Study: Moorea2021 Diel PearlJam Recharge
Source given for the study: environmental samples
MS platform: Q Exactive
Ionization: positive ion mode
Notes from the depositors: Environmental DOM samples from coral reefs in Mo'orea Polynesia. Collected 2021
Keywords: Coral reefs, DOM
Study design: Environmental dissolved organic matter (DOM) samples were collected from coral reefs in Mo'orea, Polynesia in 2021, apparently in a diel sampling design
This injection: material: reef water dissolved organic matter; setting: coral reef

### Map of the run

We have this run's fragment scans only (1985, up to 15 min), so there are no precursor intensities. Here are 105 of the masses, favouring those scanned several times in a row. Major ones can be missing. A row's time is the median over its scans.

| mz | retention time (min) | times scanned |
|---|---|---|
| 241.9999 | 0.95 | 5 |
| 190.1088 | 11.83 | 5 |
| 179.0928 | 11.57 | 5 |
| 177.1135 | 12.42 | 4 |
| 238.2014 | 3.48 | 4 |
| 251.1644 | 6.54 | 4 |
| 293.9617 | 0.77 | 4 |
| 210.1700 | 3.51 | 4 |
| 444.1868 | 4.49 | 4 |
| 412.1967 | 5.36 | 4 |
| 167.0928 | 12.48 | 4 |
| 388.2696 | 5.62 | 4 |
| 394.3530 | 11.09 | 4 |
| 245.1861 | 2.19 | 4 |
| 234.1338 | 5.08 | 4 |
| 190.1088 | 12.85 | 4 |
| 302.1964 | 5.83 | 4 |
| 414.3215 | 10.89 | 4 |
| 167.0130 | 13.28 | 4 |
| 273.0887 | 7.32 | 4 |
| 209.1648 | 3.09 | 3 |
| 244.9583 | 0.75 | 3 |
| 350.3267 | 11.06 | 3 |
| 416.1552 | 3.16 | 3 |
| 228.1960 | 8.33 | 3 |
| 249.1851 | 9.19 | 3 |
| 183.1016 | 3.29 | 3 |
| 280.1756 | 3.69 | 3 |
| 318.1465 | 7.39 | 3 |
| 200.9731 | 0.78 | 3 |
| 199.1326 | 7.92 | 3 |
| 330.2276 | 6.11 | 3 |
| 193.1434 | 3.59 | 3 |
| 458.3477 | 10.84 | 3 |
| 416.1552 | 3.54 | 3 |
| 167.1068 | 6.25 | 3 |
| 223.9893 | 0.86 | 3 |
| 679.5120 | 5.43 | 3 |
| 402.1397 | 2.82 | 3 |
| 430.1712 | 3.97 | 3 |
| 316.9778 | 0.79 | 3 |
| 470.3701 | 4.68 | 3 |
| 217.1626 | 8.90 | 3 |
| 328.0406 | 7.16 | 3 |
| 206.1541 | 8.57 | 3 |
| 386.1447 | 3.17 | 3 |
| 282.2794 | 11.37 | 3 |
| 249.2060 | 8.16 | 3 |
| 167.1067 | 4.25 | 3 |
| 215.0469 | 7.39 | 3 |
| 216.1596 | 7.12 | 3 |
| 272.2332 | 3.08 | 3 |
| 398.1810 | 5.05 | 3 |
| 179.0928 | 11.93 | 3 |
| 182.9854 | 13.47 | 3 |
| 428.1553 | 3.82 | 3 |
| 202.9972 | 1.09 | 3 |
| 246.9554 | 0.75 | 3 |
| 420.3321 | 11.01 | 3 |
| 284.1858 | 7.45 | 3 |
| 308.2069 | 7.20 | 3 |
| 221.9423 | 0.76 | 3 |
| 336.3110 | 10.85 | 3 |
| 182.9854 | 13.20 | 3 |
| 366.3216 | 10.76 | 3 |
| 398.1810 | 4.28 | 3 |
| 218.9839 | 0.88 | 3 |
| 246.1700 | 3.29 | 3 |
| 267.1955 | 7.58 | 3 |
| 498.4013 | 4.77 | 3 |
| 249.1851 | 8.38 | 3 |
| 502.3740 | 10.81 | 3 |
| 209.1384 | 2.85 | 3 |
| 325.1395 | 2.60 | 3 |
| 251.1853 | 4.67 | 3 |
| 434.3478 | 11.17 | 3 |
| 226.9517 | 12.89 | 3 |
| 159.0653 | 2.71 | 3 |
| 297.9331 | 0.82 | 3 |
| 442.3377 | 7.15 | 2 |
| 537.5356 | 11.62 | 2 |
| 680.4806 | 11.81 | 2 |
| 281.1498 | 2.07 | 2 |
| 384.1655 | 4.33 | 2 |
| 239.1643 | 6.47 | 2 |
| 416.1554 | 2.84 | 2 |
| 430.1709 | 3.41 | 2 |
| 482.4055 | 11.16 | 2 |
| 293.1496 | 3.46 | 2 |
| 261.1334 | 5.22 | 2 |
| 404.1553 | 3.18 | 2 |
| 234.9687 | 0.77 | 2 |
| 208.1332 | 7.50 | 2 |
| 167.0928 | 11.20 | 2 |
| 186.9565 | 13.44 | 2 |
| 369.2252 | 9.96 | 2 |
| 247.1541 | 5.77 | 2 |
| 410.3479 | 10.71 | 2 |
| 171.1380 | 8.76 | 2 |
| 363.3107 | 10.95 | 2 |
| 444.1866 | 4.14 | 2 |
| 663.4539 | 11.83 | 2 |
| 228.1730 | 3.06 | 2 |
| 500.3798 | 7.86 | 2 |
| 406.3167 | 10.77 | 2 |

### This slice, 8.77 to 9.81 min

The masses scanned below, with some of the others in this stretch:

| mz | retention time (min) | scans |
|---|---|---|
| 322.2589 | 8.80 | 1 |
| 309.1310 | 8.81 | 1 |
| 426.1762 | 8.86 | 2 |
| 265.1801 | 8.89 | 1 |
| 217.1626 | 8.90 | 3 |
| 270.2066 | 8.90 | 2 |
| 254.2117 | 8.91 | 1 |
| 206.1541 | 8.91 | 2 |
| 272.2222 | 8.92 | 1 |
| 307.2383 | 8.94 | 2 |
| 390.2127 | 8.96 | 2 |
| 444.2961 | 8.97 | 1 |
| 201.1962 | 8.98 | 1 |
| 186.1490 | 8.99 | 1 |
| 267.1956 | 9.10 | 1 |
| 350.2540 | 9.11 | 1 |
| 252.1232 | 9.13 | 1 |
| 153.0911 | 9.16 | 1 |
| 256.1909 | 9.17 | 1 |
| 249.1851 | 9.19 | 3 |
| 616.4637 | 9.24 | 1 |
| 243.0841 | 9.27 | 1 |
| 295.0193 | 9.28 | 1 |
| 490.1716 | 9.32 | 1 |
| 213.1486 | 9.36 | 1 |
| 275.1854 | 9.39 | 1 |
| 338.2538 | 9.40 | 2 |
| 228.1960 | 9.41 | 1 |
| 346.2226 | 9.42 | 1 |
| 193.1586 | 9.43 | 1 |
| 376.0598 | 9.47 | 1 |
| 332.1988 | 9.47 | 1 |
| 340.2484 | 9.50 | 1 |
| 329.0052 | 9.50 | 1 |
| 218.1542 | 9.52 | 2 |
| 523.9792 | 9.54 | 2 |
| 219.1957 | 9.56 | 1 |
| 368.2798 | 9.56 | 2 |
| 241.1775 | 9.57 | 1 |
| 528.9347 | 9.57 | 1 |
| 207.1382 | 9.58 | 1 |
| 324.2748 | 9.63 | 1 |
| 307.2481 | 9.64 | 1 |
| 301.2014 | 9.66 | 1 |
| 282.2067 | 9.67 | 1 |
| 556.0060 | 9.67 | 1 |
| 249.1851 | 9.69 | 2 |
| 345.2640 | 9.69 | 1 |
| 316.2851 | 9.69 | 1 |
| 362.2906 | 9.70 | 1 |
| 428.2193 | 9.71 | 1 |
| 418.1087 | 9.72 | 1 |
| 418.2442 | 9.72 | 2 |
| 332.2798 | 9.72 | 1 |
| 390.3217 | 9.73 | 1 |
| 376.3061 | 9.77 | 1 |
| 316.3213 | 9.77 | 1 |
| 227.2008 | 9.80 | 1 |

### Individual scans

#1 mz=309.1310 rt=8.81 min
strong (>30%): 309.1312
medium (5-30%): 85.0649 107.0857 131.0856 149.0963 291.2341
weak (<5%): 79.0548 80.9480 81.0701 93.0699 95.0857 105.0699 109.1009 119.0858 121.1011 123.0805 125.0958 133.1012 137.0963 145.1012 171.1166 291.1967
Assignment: Composition C14H22NaO6+; not identified further. Another ion of the same compound would help confirm this.
Assigned peaks: 79.0548 C6H7+; 81.0701 C6H9+; 85.0649 C5H9O+; 93.0699 C7H9+; 95.0857 C7H11+; 105.0699 C8H9+; 107.0857 C8H11+; 109.1009 C8H13+; 119.0858 C9H11+; 121.1011 C9H13+; 123.0805 C8H11O+; 125.0958 C8H13O+; 131.0856 C10H11+; 133.1012 C10H13+; 137.0963 C9H13O+; 145.1012 C11H13+; 149.0963 C10H13O+; 171.1166 C13H15+; 309.1312 C14H22NaO6+ precursor

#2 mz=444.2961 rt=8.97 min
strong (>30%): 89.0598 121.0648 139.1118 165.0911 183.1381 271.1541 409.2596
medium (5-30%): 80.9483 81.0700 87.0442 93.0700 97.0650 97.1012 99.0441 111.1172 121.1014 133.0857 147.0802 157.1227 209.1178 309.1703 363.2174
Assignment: Likely formula C23H38O7 ([M+NH4]+, ion C23H42NO7+).
Assigned peaks: 81.0700 C6H9+; 87.0442 C4H7O2+; 89.0598 C4H9O2+; 93.0700 C7H9+; 97.0650 C6H9O+; 97.1012 C7H13+; 99.0441 C5H7O2+; 111.1172 C8H15+; 121.0648 C8H9O+; 121.1014 C9H13+; 133.0857 C6H13O3+; 139.1118 C9H15O+; 147.0802 C10H11O+; 157.1227 C9H17O2+; 165.0911 C10H13O2+; 183.1381 C11H19O2+; 209.1178 C12H17O3+; 271.1541 C14H23O5+; 363.2174 C21H31O5+; 409.2596 C23H37O6+

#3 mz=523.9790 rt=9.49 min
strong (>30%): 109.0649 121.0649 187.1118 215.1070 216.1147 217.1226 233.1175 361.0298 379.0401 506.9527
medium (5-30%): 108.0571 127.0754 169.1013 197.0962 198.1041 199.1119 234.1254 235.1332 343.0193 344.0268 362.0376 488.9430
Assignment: Tentative formulas, best first: C16H19BrN3O8S2+ 0.61. If C16H19BrN3O8S2+: peaks explained: 506.9527 C16H16BrN2O8S2+, 488.9430 C16H14BrN2O7S2+, 362.0376 C13H16NO7S2+, 344.0268 C13H14NO6S2+, 235.1332 C14H19O3+, 233.1175 C14H17O3+, 217.1226 C14H17O2+, 215.1070 C14H15O2+, 199.1119 C14H15O+, 187.1118 C13H15O+, 169.1013 C13H13+, 127.0754 C7H11O2+, 121.0649 C8H9O+, 109.0649 C7H9O+. Precursor loses NH3 to 506.9527, H2O + NH3 to 488.9430.

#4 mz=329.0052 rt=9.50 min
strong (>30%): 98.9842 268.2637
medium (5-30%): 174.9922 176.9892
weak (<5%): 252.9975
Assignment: Ion formula probably C9H19Cl3O4P+. The selected precursor is its M+2 isotope peak.

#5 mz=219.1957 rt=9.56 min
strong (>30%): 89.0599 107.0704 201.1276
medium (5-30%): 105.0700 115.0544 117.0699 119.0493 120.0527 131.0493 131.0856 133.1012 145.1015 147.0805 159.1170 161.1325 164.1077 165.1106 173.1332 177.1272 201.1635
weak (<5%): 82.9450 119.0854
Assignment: Likely formula C12H26O3 ([M+H]+, ion C12H27O3+).
Assigned peaks: 107.0704 C4H11O3+

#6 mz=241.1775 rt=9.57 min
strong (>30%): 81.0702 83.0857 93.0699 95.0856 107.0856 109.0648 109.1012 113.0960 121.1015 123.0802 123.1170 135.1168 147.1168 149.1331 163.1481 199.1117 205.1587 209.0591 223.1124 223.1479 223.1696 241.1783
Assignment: Appears at about the same time as scan 5, and together they fit one molecule, C12H26O3, as [M+H]+ there and [M+Na]+ here. So this ion is probably C12H26NaO3+.

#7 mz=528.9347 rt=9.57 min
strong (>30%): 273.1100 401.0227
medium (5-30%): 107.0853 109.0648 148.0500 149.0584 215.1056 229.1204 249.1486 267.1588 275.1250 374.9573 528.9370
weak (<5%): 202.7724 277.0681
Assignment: By mass alone: 109.0648 C7H9O+, 107.0853 C8H11+.

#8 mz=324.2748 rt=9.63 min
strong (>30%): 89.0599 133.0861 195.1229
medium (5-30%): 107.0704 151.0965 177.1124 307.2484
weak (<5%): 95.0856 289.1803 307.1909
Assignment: Likely CCCCCCCCOCCOCCOCCOCCO (C16H34O5, [M+NH4]+).
Assigned peaks: 89.0599 C4H9O2+ (piece *CCOCCO); 107.0704 C4H11O3+ (piece *OCCOCCO); 133.0861 C6H13O3+ (piece *CCOCCOCCO); 151.0965 C6H15O4+ (piece *OCCOCCOCCO); 177.1124 C8H17O4+ (piece *CCOCCOCCOCCO); 195.1229 C8H19O5+ (piece *OCCOCCOCCOCCO); 307.2484 C16H35O5+
Ranked candidates for C16H34O5 [M+NH4]+: CCCCCCCCOCCOCCOCCOCCO (0.72); other (0.28)

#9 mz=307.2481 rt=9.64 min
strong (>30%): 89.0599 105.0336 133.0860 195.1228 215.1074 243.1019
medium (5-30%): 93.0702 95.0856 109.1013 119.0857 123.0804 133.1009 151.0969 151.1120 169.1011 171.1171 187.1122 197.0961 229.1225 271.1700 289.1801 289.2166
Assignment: Appears at about the same time as scan 8, and together they fit one molecule, C16H34O5, as [M+NH4]+ there and [M+H]+ here. So this ion is probably C16H35O5+.

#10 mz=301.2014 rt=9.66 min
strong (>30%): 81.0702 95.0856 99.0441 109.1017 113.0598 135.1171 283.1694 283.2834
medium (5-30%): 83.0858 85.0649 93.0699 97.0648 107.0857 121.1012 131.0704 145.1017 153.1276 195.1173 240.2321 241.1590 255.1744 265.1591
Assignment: Composition C16H29O5+; not identified further.
Assigned peaks: 81.0702 C6H9+; 83.0858 C6H11+; 85.0649 C5H9O+; 93.0699 C7H9+; 95.0856 C7H11+; 97.0648 C6H9O+; 99.0441 C5H7O2+; 107.0857 C8H11+; 109.1017 C8H13+; 113.0598 C6H9O2+; 121.1012 C9H13+; 131.0704 C6H11O3+; 135.1171 C10H15+; 145.1017 C11H13+; 153.1276 C10H17O+

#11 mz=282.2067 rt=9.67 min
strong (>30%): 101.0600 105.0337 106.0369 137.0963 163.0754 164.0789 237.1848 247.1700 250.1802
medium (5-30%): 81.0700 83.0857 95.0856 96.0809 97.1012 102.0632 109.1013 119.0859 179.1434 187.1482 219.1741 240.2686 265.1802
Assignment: Ion formula probably C16H28NO3+.
Assigned peaks: 81.0700 C6H9+; 83.0857 C6H11+; 95.0856 C7H11+; 96.0809 C6H10N+; 97.1012 C7H13+; 101.0600 C5H9O2+; 105.0337 C7H5O+; 109.1013 C8H13+; 119.0859 C9H11+; 137.0963 C9H13O+; 179.1434 C12H19O+; 187.1482 C14H19+; 219.1741 C15H23O+; 237.1848 C15H25O2+; 247.1700 C16H23O2+; 250.1802 C15H24NO2+; 265.1802 C16H25O3+

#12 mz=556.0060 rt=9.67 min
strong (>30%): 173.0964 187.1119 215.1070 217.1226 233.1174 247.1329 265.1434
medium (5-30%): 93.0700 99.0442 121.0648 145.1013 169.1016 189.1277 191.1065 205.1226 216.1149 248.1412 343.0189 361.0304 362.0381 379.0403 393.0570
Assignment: By mass alone: 169.1016 C13H13+, 145.1013 C11H13+, 121.0648 C8H9O+, 99.0442 C5H7O2+, 93.0700 C7H9+.

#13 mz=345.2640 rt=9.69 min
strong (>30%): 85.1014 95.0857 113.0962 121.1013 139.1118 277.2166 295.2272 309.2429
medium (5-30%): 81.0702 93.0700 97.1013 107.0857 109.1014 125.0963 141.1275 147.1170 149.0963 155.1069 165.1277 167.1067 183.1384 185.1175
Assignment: Tentatively the lipid FA 18:1;O3 methyl ester (C19H36O5, [M+H]+).
Assigned peaks: 81.0702 C6H9+; 85.1014 C6H13+; 93.0700 C7H9+; 95.0857 C7H11+; 97.1013 C7H13+; 107.0857 C8H11+; 109.1014 C8H13+; 113.0962 C7H13O+; 121.1013 C9H13+; 125.0963 C8H13O+; 139.1118 C9H15O+; 141.1275 C9H17O+; 147.1170 C11H15+; 149.0963 C10H13O+; 155.1069 C9H15O2+; 165.1277 C11H17O+; 167.1067 C10H15O2+; 183.1384 C11H19O2+; 185.1175 C10H17O3+; 277.2166 C18H29O2+; 295.2272 C18H31O3+; 309.2429 C19H33O3+

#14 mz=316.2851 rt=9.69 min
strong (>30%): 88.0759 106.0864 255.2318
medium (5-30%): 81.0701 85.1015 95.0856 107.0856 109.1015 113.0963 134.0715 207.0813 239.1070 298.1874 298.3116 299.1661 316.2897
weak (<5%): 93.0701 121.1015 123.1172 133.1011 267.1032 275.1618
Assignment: Likely formula C18H37NO3 ([M+H]+, ion C18H38NO3+).
Assigned peaks: 81.0701 C6H9+; 85.1015 C6H13+; 88.0759 C4H10NO+; 93.0701 C7H9+; 95.0856 C7H11+; 106.0864 C4H12NO2+; 107.0856 C8H11+; 109.1015 C8H13+; 113.0963 C7H13O+; 121.1015 C9H13+; 123.1172 C9H15+; 255.2318 C16H31O2+

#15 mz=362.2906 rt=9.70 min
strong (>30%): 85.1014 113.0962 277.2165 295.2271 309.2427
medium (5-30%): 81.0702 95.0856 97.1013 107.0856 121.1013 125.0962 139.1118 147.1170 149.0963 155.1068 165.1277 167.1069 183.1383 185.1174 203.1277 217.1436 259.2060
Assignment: Elutes with scan 13, and the two masses fit one molecule, C19H36O5, as [M+H]+ there and [M+NH4]+ here. Tentatively the lipid FA 18:1;O3 methyl ester (C19H36O5, [M+NH4]+).
Assigned peaks: 81.0702 C6H9+; 85.1014 C6H13+; 95.0856 C7H11+; 97.1013 C7H13+; 107.0856 C8H11+; 113.0962 C7H13O+; 121.1013 C9H13+; 125.0962 C8H13O+; 139.1118 C9H15O+; 147.1170 C11H15+; 149.0963 C10H13O+; 155.1068 C9H15O2+; 165.1277 C11H17O+; 167.1069 C10H15O2+; 183.1383 C11H19O2+; 185.1174 C10H17O3+; 203.1277 C10H19O4+; 217.1436 C11H21O4+; 259.2060 C18H27O+; 277.2165 C18H29O2+; 295.2271 C18H31O3+; 309.2427 C19H33O3+

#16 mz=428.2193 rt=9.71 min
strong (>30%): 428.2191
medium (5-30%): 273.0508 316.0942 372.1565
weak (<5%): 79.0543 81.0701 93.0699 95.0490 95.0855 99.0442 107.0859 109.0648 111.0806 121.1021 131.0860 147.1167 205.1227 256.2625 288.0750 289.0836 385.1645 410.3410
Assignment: Likely metal adduct ion.

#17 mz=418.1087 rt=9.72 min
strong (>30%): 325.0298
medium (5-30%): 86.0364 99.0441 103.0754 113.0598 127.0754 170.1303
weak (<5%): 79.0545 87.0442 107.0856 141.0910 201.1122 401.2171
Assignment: Tentative formulas, best first: C11H26NNaO12P+ 0.34. By mass alone: 127.0754 C7H11O2+, 113.0598 C6H9O2+, 103.0754 C5H11O2+, 99.0441 C5H7O2+.

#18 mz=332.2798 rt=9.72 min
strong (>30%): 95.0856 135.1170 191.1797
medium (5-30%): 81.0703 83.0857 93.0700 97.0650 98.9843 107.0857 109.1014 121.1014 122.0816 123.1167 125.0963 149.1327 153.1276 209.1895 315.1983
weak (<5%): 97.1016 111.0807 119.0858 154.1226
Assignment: Likely formula C18H34O4 ([M+NH4]+, ion C18H38NO4+).
Assigned peaks: 81.0703 C6H9+; 83.0857 C6H11+; 93.0700 C7H9+; 95.0856 C7H11+; 97.0650 C6H9O+; 97.1016 C7H13+; 107.0857 C8H11+; 109.1014 C8H13+; 119.0858 C9H11+; 121.1014 C9H13+; 123.1167 C9H15+; 125.0963 C8H13O+; 135.1170 C10H15+; 149.1327 C11H17+; 153.1276 C10H17O+; 154.1226 C9H16NO+
Ranked candidates for C18H34O4 [M+NH4]+: CC(C)CC(C)(C#CC(C)(CC(C)C)OCCO)OCCO (0.29); other (0.71)

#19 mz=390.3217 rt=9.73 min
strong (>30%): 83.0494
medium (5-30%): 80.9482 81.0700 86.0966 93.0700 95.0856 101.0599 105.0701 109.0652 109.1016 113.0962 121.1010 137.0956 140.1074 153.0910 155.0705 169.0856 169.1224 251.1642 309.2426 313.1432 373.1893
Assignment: Ion formula probably C21H44NO5+.
Assigned peaks: 81.0700 C6H9+; 83.0494 C5H7O+; 93.0700 C7H9+; 95.0856 C7H11+; 101.0599 C5H9O2+; 105.0701 C8H9+; 109.0652 C7H9O+; 109.1016 C8H13+; 113.0962 C7H13O+; 121.1010 C9H13+; 137.0956 C9H13O+; 153.0910 C9H13O2+; 155.0705 C8H11O3+; 169.0856 C9H13O3+; 169.1224 C10H17O2+; 309.2426 C19H33O3+

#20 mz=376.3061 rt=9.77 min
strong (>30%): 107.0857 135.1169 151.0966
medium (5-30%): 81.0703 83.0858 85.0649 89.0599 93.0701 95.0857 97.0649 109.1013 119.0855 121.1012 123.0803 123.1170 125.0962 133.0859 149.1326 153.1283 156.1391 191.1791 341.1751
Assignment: Likely formula C20H38O5 ([M+NH4]+, ion C20H42NO5+).
Assigned peaks: 81.0703 C6H9+; 83.0858 C6H11+; 85.0649 C5H9O+; 93.0701 C7H9+; 95.0857 C7H11+; 97.0649 C6H9O+; 107.0857 C8H11+; 109.1013 C8H13+; 119.0855 C9H11+; 121.1012 C9H13+; 123.0803 C8H11O+; 123.1170 C9H15+; 125.0962 C8H13O+; 135.1169 C10H15+; 149.1326 C11H17+; 151.0966 C6H15O4+; 153.1283 C10H17O+; 156.1391 C9H18NO+; 191.1791 C14H23+

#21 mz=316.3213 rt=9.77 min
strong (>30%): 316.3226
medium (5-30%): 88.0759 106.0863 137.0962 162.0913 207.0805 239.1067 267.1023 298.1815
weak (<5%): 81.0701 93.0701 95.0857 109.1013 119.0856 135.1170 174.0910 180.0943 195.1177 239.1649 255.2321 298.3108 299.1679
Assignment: Ion formula probably C19H42NO2+. This scan alone may not settle the call.

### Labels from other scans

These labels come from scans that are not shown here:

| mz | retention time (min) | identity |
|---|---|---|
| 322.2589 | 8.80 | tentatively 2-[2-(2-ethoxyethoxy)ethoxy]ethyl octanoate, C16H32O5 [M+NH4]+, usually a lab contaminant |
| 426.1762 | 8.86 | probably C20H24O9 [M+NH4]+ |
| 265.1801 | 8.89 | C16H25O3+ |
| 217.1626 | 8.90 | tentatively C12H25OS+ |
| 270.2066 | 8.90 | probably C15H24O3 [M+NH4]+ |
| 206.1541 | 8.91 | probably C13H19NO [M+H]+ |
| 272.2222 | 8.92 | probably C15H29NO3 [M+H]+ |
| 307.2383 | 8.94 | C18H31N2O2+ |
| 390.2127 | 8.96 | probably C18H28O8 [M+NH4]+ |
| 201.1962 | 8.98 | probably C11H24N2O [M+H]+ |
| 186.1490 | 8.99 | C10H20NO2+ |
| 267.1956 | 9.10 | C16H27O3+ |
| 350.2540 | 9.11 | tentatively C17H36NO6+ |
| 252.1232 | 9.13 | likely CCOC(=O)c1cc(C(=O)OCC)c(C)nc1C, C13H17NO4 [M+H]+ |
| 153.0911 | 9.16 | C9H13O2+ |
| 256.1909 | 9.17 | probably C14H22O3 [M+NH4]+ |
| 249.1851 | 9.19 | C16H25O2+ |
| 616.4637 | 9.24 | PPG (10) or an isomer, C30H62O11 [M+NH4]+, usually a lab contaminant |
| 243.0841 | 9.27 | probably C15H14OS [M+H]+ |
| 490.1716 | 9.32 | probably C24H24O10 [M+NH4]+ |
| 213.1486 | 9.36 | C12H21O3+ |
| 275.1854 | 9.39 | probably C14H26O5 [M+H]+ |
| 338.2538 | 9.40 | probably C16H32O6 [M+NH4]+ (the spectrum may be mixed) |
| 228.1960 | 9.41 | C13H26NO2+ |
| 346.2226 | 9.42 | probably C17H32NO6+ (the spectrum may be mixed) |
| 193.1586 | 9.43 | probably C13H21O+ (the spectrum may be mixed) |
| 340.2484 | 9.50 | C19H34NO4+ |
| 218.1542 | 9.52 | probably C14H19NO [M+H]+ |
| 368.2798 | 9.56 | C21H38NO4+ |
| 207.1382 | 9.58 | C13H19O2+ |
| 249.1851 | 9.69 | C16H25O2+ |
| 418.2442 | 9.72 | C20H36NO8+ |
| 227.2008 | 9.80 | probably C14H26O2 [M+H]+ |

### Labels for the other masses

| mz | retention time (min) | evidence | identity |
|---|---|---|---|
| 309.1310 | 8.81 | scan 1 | probably C14H22NaO6+ |
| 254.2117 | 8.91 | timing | probably [M+H-H2O]+ of the molecule that gives 272.2222 (C15H29NO3) |
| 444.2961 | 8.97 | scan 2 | probably C23H38O7 [M+NH4]+ |
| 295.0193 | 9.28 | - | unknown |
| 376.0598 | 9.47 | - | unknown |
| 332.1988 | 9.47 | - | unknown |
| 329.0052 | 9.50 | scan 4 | perhaps an isotope peak of C9H19Cl3O4P+ |
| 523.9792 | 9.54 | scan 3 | unknown |
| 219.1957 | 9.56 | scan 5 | probably C12H26O3 [M+H]+ |
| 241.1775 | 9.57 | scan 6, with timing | probably [M+Na]+ of the molecule that gives 219.1957 (C12H26O3) |
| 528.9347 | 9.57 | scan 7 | unknown |
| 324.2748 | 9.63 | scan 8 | likely CCCCCCCCOCCOCCOCCOCCO, C16H34O5 [M+NH4]+, usually a lab contaminant |
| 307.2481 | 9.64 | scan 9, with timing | probably [M+H]+ of the molecule that gives 324.2748 (likely CCCCCCCCOCCOCCOCCOCCO), usually a lab contaminant |
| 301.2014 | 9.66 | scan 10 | C16H29O5+ |
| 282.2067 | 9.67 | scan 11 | tentatively C16H28NO3+ |
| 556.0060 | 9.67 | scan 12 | unknown |
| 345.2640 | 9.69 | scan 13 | tentatively FA 18:1;O3 methyl ester, C19H36O5 [M+H]+ |
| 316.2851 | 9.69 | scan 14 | probably C18H37NO3 [M+H]+ |
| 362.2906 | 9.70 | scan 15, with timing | probably [M+NH4]+ of the molecule that gives 345.2640 (tentatively FA 18:1;O3 methyl ester) |
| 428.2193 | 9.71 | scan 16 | probably a metal adduct ion |
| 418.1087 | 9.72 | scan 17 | unknown |
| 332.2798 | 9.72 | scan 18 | probably C18H34O4 [M+NH4]+ |
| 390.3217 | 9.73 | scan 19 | tentatively C21H44NO5+ |
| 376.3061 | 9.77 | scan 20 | probably C20H38O5 [M+NH4]+ |
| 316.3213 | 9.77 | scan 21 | tentatively C19H42NO2+ |

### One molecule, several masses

- At 8.92 min, 2 masses probably come from one molecule, C15H29NO3: 272.2222 [M+H]+ and 254.2117 [M+H-H2O]+.
- At 9.56 min, 2 masses probably come from one molecule, C12H26O3: 219.1957 [M+H]+ and 241.1775 [M+Na]+.
- At 9.63 min, 2 masses probably come from one molecule, likely CCCCCCCCOCCOCCOCCOCCO (C16H34O5), usually a lab contaminant: 324.2748 [M+NH4]+ and 307.2481 [M+H]+.
- At 9.69 min, 2 masses probably come from one molecule, tentatively FA 18:1;O3 methyl ester (C19H36O5): 345.2640 [M+H]+ and 362.2906 [M+NH4]+.